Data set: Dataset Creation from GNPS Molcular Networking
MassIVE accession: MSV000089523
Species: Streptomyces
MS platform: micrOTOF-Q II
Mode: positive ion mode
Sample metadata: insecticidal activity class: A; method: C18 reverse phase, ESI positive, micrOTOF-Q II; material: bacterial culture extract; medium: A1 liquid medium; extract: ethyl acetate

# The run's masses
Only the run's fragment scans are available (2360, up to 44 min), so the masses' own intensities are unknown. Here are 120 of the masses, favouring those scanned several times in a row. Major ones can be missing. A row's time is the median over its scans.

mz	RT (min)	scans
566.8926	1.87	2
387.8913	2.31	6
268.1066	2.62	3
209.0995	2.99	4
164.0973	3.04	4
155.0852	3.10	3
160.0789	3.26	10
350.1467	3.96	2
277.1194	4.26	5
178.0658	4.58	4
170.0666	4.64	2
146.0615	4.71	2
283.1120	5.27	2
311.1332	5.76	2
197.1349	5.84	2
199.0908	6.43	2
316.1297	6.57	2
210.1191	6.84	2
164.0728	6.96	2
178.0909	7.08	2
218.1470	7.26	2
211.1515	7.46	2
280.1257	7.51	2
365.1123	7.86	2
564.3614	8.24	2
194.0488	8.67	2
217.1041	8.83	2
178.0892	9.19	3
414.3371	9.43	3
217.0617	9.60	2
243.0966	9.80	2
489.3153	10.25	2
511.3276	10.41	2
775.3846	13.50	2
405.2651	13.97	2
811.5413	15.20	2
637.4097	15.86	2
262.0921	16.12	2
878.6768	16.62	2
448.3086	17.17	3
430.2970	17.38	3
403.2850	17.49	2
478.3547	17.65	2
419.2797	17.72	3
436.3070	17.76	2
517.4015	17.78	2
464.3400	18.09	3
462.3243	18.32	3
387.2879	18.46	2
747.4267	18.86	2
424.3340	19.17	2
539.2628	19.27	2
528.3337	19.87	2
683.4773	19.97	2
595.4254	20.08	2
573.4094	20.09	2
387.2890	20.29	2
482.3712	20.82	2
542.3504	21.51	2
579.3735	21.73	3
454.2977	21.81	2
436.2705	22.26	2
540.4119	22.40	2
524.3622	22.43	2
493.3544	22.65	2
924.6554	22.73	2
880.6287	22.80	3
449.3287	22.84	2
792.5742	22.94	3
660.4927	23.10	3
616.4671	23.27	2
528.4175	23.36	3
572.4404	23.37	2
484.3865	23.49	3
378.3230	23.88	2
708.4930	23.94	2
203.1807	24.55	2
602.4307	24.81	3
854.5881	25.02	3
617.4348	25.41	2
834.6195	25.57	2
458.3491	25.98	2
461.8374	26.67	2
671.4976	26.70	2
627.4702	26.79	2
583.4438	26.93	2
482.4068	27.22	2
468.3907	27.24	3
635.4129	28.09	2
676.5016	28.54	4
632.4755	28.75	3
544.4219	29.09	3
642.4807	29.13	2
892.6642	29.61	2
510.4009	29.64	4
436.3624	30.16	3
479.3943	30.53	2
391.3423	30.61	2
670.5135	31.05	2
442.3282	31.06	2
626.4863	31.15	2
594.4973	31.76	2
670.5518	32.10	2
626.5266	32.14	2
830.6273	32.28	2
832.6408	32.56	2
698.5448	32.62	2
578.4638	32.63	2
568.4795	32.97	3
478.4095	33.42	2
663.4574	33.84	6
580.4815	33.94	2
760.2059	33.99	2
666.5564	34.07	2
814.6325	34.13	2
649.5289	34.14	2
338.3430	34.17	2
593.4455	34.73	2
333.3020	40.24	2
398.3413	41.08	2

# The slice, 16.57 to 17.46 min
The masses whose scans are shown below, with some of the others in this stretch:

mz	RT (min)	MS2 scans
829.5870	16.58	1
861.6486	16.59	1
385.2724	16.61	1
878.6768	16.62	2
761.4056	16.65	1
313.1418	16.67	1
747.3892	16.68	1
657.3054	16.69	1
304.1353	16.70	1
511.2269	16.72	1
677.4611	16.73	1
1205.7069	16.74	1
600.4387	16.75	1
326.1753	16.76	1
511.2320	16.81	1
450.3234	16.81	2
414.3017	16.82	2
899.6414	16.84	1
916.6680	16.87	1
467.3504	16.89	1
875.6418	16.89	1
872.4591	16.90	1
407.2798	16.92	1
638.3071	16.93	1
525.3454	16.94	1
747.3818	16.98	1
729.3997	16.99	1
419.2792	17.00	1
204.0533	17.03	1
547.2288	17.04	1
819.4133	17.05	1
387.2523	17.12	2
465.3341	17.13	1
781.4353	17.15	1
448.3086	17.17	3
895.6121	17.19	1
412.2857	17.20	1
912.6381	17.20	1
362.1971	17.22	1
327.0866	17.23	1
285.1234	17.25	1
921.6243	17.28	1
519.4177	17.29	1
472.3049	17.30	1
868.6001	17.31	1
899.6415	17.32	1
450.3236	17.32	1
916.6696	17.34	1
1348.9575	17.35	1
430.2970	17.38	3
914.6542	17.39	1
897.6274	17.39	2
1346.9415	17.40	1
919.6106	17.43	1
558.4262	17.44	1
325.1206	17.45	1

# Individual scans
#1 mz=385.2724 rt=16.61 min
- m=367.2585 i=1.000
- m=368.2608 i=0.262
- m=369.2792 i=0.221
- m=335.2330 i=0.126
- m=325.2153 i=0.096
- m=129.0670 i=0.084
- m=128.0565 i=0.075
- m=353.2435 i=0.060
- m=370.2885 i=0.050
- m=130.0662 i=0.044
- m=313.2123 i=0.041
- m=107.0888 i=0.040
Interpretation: Losses from the precursor: H2O to 367.2585. Ranked ion formulas (unconfirmed): C20H37N2O5+, score 0.64. The first would be C20H36N2O5 as [M+H]+. If C20H37N2O5+: assigned product ions: 367.2585 C20H35N2O4+, 353.2435 C19H33N2O4+, 335.2330 C19H31N2O3+, 313.2123 C16H29N2O4+, 130.0662 C9H8N+, 129.0670 C5H9N2O2+. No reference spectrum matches.

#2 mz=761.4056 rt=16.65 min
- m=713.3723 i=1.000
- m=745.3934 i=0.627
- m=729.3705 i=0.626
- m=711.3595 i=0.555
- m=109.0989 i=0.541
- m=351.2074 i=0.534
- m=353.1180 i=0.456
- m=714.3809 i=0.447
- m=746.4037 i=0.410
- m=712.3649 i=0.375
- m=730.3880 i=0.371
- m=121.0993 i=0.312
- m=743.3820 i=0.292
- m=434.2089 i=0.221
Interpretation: Losses from the precursor: H2O to 743.3820, CH4O to 729.3705. Formula: undetermined. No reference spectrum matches.

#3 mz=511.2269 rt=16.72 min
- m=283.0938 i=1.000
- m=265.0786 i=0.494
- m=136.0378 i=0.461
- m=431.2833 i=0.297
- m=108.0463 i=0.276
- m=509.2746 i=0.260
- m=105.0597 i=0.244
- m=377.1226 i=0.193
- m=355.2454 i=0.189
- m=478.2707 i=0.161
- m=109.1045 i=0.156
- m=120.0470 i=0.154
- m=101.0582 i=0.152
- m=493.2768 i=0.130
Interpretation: The ion is C24H35N2O10+. A better scan would help confirm this.

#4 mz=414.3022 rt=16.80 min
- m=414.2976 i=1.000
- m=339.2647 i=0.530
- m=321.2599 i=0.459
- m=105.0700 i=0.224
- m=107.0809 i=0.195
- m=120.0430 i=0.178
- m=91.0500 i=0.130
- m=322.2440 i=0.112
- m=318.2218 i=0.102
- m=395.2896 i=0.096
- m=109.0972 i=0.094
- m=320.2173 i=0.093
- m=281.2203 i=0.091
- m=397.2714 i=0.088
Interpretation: Tentative composition C26H40NO3+. Possibly formed in the source.

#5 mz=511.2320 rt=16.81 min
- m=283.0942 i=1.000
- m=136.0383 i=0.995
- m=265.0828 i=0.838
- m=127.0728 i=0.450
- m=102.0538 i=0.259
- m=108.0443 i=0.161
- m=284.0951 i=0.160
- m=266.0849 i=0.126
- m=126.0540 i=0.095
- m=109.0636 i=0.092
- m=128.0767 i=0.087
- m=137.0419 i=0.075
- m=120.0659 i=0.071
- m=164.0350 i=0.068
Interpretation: The ion is C24H35N2O10+. (p = 0.95).
Peak assignments: m/z 283.0942 C12H15N2O6+ | m/z 164.0350 C8H6NO3+ | m/z 136.0383 C7H6NO2+ | m/z 126.0540 C6H8NO2+ | m/z 120.0659 C4H10NO3+ | m/z 109.0636 C7H9O+ | m/z 108.0443 C6H6NO+ | m/z 102.0538 C4H8NO2+

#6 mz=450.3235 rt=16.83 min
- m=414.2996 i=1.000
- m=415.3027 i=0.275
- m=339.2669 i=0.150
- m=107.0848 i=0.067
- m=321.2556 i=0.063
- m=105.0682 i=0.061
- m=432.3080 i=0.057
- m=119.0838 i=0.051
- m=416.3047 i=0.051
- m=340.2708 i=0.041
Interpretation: The ion is C26H44NO5+. Possibly formed in the source. (p = 1.00).
Peak assignments: m/z 432.3080 C26H42NO4+ (loss of H2O) | m/z 414.2996 C26H40NO3+ (loss of 2 H2O) | m/z 339.2669 C24H35O+ | m/z 321.2556 C24H33+ | m/z 119.0838 C9H11+ | m/z 107.0848 C8H11+ | m/z 105.0682 C8H9+

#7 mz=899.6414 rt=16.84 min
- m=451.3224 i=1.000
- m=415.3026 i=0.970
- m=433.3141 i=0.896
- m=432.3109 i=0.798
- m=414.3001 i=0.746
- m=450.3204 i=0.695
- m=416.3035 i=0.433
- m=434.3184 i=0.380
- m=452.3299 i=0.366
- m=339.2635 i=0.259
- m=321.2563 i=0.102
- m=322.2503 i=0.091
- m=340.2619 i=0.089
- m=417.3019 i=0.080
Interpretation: The ion is C52H87N2O10+. (p = 1.00).
Peak assignments: m/z 450.3204 C26H44NO5+ | m/z 433.3141 C23H45O7+ | m/z 432.3109 C26H42NO4+ | m/z 415.3026 C23H43O6+ | m/z 414.3001 C26H40NO3+ | m/z 340.2619 C23H34NO+ | m/z 322.2503 C23H32N+ | m/z 321.2563 C24H33+

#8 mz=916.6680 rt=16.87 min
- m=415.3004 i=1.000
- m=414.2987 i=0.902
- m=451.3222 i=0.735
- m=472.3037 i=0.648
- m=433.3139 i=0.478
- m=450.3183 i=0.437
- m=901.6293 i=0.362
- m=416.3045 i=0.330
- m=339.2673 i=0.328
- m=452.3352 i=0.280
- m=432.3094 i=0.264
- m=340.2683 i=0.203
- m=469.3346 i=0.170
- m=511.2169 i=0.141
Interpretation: The ion is C52H90N3O10+. Another ion of the same compound would help confirm this. (p = 0.96).
Peak assignments: m/z 469.3346 C23H49O9+ | m/z 433.3139 C23H45O7+ | m/z 339.2673 C24H35O+

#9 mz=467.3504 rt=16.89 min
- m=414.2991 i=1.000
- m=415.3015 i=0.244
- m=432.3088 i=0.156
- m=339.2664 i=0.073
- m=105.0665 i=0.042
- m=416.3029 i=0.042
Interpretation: Tentative: Glycoursodeoxycholic acid (C26H43NO5, [M+NH4]+), CC(CCC(=O)NCC(=O)O)C1CCC2C3C(O)CC4CC(O)CCC4(C)C3CCC12C, or a close isomer.
Peak assignments: m/z 432.3088 C26H42NO4+ (loss of H2O + NH3) | m/z 414.2991 C26H40NO3+ (loss of 2 H2O + NH3)

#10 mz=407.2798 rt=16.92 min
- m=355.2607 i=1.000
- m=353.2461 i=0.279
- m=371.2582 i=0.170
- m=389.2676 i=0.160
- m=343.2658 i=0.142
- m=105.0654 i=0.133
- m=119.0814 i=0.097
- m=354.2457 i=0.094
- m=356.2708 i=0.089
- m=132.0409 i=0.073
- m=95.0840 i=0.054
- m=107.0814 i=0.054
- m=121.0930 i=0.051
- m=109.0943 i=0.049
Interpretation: Likely formula C24H38O5 ([M+H]+, ion C24H39O5+).

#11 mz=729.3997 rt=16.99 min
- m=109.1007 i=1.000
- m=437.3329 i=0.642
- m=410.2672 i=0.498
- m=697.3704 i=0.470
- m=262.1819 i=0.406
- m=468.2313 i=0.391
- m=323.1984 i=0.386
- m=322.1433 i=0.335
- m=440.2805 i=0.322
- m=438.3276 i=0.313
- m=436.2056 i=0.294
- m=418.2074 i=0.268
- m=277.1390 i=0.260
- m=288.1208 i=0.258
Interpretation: Losses from the precursor: CH4O to 697.3704. Formula: undetermined. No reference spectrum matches.

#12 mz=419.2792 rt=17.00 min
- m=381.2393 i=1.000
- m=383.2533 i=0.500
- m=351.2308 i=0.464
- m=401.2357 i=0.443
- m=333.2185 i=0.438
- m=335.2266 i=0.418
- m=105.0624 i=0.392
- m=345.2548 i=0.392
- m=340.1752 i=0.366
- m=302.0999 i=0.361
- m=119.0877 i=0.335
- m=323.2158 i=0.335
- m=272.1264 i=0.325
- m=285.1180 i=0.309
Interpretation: Losses from the precursor: 2 H2O to 383.2533. Formula: undetermined. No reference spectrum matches.

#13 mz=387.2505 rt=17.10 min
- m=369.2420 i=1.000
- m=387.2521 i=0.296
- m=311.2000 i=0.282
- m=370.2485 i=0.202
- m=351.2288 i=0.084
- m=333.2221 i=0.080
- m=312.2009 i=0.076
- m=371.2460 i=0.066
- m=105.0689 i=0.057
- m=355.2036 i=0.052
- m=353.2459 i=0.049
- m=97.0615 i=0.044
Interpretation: Tentative composition C24H35O4+. This spectrum alone may not be enough to confirm it. (p = 0.74).
Peak assignments: m/z 387.2521 C24H35O4+ precursor | m/z 369.2420 C24H33O3+ (loss of H2O) | m/z 351.2288 C24H31O2+ (loss of 2 H2O) | m/z 333.2221 C24H29O+ (loss of 3 H2O) | m/z 311.2000 C21H27O2+ (loss of C3H8O2) | m/z 105.0689 C8H9+
Structure candidates, most likely first: 12alpha-hydroxy-3-oxochola-4,6-dien-24-oate, CC(CCC(=O)O)C1CCC2C3C=CC4=CC(=O)CCC4(C)C3CC(O)C12C as [M+H]+: 0.12 | 3alpha,12alpha-Dihydroxy-6-oxo-5beta-chol-7-en-24-oic Acid, CC(CCC(=O)O)C1CCC2C3=CC(=O)C4CC(O)CCC4(C)C3CC(O)C21C as [M+H-H2O]+: 0.04 | something else: 0.84

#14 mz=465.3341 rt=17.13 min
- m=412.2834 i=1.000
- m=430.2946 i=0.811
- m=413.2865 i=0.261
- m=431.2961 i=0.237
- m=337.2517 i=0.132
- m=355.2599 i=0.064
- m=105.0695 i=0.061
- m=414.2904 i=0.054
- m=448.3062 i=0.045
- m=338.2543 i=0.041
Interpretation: Likely formula C26H41NO5 ([M+NH4]+, ion C26H45N2O5+). (p = 0.98).
Peak assignments: m/z 448.3062 C26H42NO5+ (loss of NH3) | m/z 430.2946 C26H40NO4+ (loss of H2O + NH3) | m/z 412.2834 C26H38NO3+ (loss of 2 H2O + NH3) | m/z 337.2517 C24H33O+ | m/z 105.0695 C8H9+

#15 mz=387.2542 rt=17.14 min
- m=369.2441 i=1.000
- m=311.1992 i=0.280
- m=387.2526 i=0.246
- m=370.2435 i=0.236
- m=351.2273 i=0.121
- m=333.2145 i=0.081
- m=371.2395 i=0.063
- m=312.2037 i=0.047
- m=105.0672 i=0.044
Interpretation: Tentative composition C24H35O4+. This spectrum alone may not be enough to confirm it. (p = 0.70).
Peak assignments: m/z 387.2526 C24H35O4+ precursor | m/z 369.2441 C24H33O3+ (loss of H2O) | m/z 351.2273 C24H31O2+ (loss of 2 H2O) | m/z 311.1992 C21H27O2+ (loss of C3H8O2)
Structure candidates, most likely first: 12alpha-hydroxy-3-oxochola-4,6-dien-24-oate, CC(CCC(=O)O)C1CCC2C3C=CC4=CC(=O)CCC4(C)C3CC(O)C12C as [M+H]+: 0.12 | 3alpha,12alpha-Dihydroxy-6-oxo-5beta-chol-7-en-24-oic Acid, CC(CCC(=O)O)C1CCC2C3=CC(=O)C4CC(O)CCC4(C)C3CC(O)C21C as [M+H-H2O]+: 0.04 | something else: 0.84

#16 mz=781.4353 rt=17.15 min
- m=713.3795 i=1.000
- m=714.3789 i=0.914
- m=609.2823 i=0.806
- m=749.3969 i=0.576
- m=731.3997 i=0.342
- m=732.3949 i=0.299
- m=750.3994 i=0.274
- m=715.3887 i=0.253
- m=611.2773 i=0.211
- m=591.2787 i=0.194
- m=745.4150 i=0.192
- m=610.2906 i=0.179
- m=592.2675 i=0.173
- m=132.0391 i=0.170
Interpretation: Losses from the precursor: CH4O to 749.3969. Formula: undetermined. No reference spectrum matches.

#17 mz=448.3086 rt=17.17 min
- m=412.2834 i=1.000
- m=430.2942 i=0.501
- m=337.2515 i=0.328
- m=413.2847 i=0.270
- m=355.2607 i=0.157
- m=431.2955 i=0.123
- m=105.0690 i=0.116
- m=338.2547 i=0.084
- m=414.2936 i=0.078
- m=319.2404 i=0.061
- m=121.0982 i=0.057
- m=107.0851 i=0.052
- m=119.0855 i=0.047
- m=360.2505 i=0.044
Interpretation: Elutes with scan 14, and the two masses fit one molecule, C26H41NO5, as [M+NH4]+ there and [M+H]+ here. The ion is then C26H42NO5+.
Peak assignments: m/z 430.2942 C26H40NO4+ (loss of H2O) | m/z 412.2834 C26H38NO3+ (loss of 2 H2O) | m/z 360.2505 C22H34NO3+ (loss of C4H8O2) | m/z 355.2607 C24H35O2+ (loss of C2H7NO3) | m/z 337.2515 C24H33O+ | m/z 319.2404 C24H31+ | m/z 119.0855 C9H11+ | m/z 107.0851 C8H11+ | m/z 105.0690 C8H9+
Structure candidates for C26H41NO5 [M+H]+, most likely first: CC(CCC(=O)NCC(=O)O)C1CCC2C3CCC4CC(=O)CCC4(C)C3CC(O)C12C (in silico): 0.08 | CC(CCC(=O)NCC(=O)O)C1CCC2C3C(O)CC4CC(=O)CCC4(C)C3CCC12C (in silico): 0.04 | something else: 0.88

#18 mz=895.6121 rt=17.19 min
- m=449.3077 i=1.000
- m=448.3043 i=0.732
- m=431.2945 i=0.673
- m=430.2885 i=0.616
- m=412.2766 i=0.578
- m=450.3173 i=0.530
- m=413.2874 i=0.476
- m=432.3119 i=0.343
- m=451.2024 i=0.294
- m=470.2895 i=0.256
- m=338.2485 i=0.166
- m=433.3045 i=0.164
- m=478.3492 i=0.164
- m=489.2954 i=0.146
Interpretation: Comes out with scan 14, and together they fit one molecule, C26H41NO5, as [M+NH4]+ there and [2M+H]+ here. The ion is then C52H83N2O10+.
Peak assignments: m/z 448.3043 C26H42NO5+
Structure candidates for C52H82N2O10 [M+H]+, most likely first: CC(=O)OC1CC2C(CCC3CC4(CCC32C)OOC2(CCC3(C)C(CCC5C3CC(OC(C)=O)C3(C)C(C(C)CCC(N)=O)CCC53)C2)OO4)C2CCC(C(C)CCC(N)=O)C12C: 0.21 | something else: 0.79

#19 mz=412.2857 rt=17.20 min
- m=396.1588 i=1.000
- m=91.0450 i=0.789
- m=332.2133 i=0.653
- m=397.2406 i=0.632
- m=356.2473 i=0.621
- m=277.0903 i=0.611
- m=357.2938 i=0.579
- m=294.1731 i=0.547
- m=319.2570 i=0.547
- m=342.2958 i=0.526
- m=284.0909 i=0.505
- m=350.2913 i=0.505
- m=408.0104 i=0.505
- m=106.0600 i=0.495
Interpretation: The ion is C26H38NO3+. Another ion of the same compound would help confirm this. Much of the strong signal is not assigned to this ion.

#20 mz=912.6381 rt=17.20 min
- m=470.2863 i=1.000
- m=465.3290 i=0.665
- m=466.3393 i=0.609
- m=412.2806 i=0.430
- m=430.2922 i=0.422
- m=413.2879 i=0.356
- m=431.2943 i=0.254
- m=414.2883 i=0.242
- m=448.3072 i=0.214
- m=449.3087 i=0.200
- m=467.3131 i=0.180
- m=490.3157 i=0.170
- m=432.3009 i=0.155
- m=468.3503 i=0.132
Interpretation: Appears at about the same time as scan 14, and the two masses fit one molecule, C26H41NO5, as [M+NH4]+ there and [2M+NH4]+ here. So this ion is probably C52H86N3O10+.
Peak assignments: m/z 449.3087 C23H45O8+ | m/z 414.2883 C28H36N3+

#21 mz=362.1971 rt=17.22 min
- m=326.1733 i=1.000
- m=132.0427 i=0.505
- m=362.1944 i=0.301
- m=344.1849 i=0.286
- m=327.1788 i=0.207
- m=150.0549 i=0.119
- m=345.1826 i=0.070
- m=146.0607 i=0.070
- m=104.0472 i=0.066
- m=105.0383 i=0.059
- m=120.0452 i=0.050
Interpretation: Likely formula C20H27NO5 ([M+H]+, ion C20H28NO5+). (p = 0.80).
Peak assignments: m/z 362.1944 C20H28NO5+ precursor | m/z 344.1849 C20H26NO4+ (loss of H2O) | m/z 326.1733 C20H24NO3+ (loss of 2 H2O) | m/z 150.0549 C8H8NO2+ | m/z 146.0607 C9H8NO+ | m/z 132.0427 C8H6NO+ | m/z 120.0452 C7H6NO+ | m/z 104.0472 C7H6N+

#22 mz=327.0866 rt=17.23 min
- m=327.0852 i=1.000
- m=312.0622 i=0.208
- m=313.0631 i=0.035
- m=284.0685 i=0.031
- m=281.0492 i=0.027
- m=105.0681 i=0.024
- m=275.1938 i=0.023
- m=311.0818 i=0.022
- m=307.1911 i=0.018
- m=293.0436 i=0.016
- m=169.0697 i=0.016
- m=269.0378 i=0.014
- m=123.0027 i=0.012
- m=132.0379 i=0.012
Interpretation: Likely formula C18H14O6 ([M+H]+, ion C18H15O6+). (p = 0.93).
Peak assignments: m/z 327.0852 C18H15O6+ precursor | m/z 293.0436 C17H9O5+ | m/z 105.0681 C8H9+

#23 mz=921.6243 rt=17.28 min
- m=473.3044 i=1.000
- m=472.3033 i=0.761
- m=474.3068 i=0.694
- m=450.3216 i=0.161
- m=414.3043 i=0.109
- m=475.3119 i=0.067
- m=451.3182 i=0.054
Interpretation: Tentative composition C52H86N2NaO10+. (p = 0.89)

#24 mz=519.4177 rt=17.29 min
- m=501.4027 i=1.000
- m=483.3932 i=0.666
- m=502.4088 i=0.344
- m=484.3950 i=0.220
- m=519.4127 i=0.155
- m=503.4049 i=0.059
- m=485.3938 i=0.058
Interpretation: Likely formula C31H54N2O4 ([M+H]+, ion C31H55N2O4+). (p = 0.96). Likely class: Steroids and steroid derivatives.
Peak assignments: m/z 519.4127 C31H55N2O4+ precursor | m/z 501.4027 C31H53N2O3+ (loss of H2O) | m/z 483.3932 C31H51N2O2+ (loss of 2 H2O)
Structure candidates for C31H54N2O4 [M+H]+, most likely first: CC(=O)NCCCCCNC(=O)CCC(C)C1CCC2C3CCC4CC(O)CCC4(C)C3CC(O)C12C (in silico): 0.16 | something else: 0.84

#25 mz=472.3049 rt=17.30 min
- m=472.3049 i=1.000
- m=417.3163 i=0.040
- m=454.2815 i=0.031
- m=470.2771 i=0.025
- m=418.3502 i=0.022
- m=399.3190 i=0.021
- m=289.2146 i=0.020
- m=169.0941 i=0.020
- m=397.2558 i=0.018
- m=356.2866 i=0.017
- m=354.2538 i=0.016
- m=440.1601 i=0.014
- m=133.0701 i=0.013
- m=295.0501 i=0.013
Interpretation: The ion is C26H43NNaO5+. Another ion of the same compound would help confirm this.

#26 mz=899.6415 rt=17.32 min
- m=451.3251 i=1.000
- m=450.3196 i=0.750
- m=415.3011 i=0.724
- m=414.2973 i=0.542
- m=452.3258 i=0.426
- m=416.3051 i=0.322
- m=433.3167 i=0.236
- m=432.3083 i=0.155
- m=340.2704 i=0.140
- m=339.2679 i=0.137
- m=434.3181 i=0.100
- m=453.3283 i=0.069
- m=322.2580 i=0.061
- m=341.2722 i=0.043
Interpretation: The ion is C52H87N2O10+. (p = 1.00).
Peak assignments: m/z 450.3196 C26H44NO5+ | m/z 432.3083 C26H42NO4+ | m/z 414.2973 C26H40NO3+ | m/z 339.2679 C24H35O+ | m/z 322.2580 C16H36NO5+

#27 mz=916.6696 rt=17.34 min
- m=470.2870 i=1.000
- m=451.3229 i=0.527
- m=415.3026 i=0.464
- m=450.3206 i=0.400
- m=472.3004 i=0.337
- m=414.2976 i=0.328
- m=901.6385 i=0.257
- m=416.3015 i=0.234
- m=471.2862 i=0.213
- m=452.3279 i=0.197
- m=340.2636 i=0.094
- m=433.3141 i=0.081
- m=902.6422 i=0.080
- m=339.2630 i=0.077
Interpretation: The ion is C52H90N3O10+. Another ion of the same compound would help confirm this. (p = 0.95).
Peak assignments: m/z 450.3206 C26H44NO5+ | m/z 433.3141 C23H45O7+ | m/z 415.3026 C23H43O6+ | m/z 340.2636 C23H34NO+

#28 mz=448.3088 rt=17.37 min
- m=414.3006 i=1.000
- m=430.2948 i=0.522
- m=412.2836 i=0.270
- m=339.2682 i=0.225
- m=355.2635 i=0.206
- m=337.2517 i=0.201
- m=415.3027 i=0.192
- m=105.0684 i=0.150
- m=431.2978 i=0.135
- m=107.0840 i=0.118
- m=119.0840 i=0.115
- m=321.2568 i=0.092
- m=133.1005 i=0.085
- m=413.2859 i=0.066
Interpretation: This mass peaks at the same time as that of scan 14, and together they fit one molecule, C26H41NO5, as [M+NH4]+ there and [M+H]+ here. The ion is then C26H42NO5+.
Peak assignments: m/z 430.2948 C26H40NO4+ (loss of H2O) | m/z 412.2836 C26H38NO3+ (loss of 2 H2O) | m/z 355.2635 C24H35O2+ (loss of C2H7NO3) | m/z 339.2682 C24H35O+ (loss of C2H7NO4) | m/z 337.2517 C24H33O+ | m/z 321.2568 C24H33+ | m/z 133.1005 C10H13+ | m/z 119.0840 C9H11+ | m/z 107.0840 C8H11+ | m/z 105.0684 C8H9+

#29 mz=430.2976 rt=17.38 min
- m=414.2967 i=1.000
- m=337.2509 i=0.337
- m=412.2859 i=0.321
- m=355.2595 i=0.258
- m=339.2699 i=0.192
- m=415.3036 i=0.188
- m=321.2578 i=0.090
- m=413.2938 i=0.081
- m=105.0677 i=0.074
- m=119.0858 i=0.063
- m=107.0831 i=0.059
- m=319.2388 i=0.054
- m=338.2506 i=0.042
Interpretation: The ion is C26H40NO4+. Another ion of the same compound would help confirm this.

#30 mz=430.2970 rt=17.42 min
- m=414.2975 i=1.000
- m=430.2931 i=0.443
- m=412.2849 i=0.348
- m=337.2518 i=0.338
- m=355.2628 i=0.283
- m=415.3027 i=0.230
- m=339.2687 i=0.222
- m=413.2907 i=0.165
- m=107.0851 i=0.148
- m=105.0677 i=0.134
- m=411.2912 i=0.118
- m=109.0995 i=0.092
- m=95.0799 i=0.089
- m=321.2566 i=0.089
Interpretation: Tentative composition C26H40NO4+. (p = 0.59).
Peak assignments: m/z 430.2931 C26H40NO4+ precursor | m/z 412.2849 C26H38NO3+ (loss of H2O) | m/z 355.2628 C24H35O2+ (loss of C2H5NO2) | m/z 339.2687 C24H35O+ (loss of C2H5NO3) | m/z 337.2518 C24H33O+ (loss of C2H7NO3) | m/z 321.2566 C24H33+ (loss of C2H7NO4) | m/z 109.0995 C8H13+ | m/z 107.0851 C8H11+ | m/z 105.0677 C8H9+

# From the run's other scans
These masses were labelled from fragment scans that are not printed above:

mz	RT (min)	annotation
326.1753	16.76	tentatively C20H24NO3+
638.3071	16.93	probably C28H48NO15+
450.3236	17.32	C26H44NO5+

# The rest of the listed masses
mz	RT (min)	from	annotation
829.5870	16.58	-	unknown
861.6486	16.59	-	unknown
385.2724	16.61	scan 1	unknown
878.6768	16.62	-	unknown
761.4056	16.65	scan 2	unknown
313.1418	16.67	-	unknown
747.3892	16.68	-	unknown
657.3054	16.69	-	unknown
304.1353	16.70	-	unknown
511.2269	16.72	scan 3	probably C24H35N2O10+
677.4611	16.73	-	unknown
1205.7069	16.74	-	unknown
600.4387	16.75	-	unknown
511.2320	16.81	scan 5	C24H35N2O10+
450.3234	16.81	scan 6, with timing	probably [M+H]+ of the molecule that gives 467.3504 (tentatively Glycoursodeoxycholic acid or an isomer)
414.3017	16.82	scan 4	tentatively C26H40NO3+
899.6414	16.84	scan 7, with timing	probably [2M+H]+ of the molecule that gives 467.3504 (tentatively Glycoursodeoxycholic acid or an isomer)
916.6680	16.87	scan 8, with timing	probably [2M+NH4]+ of the molecule that gives 467.3504 (tentatively Glycoursodeoxycholic acid or an isomer)
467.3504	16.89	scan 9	tentatively Glycoursodeoxycholic acid or an isomer, C26H43NO5 [M+NH4]+
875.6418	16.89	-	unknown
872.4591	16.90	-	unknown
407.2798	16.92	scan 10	probably C24H38O5 [M+H]+
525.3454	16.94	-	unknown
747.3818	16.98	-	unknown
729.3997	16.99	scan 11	unknown
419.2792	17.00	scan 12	unknown
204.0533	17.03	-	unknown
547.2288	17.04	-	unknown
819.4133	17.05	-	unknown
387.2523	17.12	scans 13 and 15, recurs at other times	tentatively C24H35O4+ (perhaps background, or a peak's tail)
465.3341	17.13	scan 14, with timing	probably [M+NH4]+ of the molecule that gives 448.3086 (C26H41NO5)
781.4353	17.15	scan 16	unknown
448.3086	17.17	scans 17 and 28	probably C26H41NO5 [M+H]+
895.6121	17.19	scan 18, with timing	probably [2M+H]+ of the molecule that gives 448.3086 (C26H41NO5)
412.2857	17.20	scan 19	probably C26H38NO3+ (the spectrum may be mixed)
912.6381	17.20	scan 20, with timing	probably [2M+NH4]+ of the molecule that gives 448.3086 (C26H41NO5)
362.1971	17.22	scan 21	probably C20H27NO5 [M+H]+
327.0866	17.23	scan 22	probably C18H14O6 [M+H]+
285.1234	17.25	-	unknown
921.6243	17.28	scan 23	tentatively C52H86N2NaO10+
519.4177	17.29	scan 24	probably C31H54N2O4 [M+H]+
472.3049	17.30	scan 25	probably C26H43NNaO5+
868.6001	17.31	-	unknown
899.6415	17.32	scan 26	C52H87N2O10+
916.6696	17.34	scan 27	probably C52H90N3O10+
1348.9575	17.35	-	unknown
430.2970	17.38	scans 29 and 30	probably C26H40NO4+
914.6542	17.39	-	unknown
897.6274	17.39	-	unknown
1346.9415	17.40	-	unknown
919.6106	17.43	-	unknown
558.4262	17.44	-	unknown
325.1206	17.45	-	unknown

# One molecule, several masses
- At 16.89 min, 4 masses probably come from one molecule, tentatively Glycoursodeoxycholic acid or an isomer (C26H43NO5): 467.3504 [M+NH4]+, 450.3234 [M+H]+, 899.6414 [2M+H]+ and 916.6680 [2M+NH4]+.
- At 17.17 min, 4 masses probably come from one molecule, C26H41NO5: 448.3086 [M+H]+, 465.3341 [M+NH4]+, 895.6121 [2M+H]+ and 912.6381 [2M+NH4]+.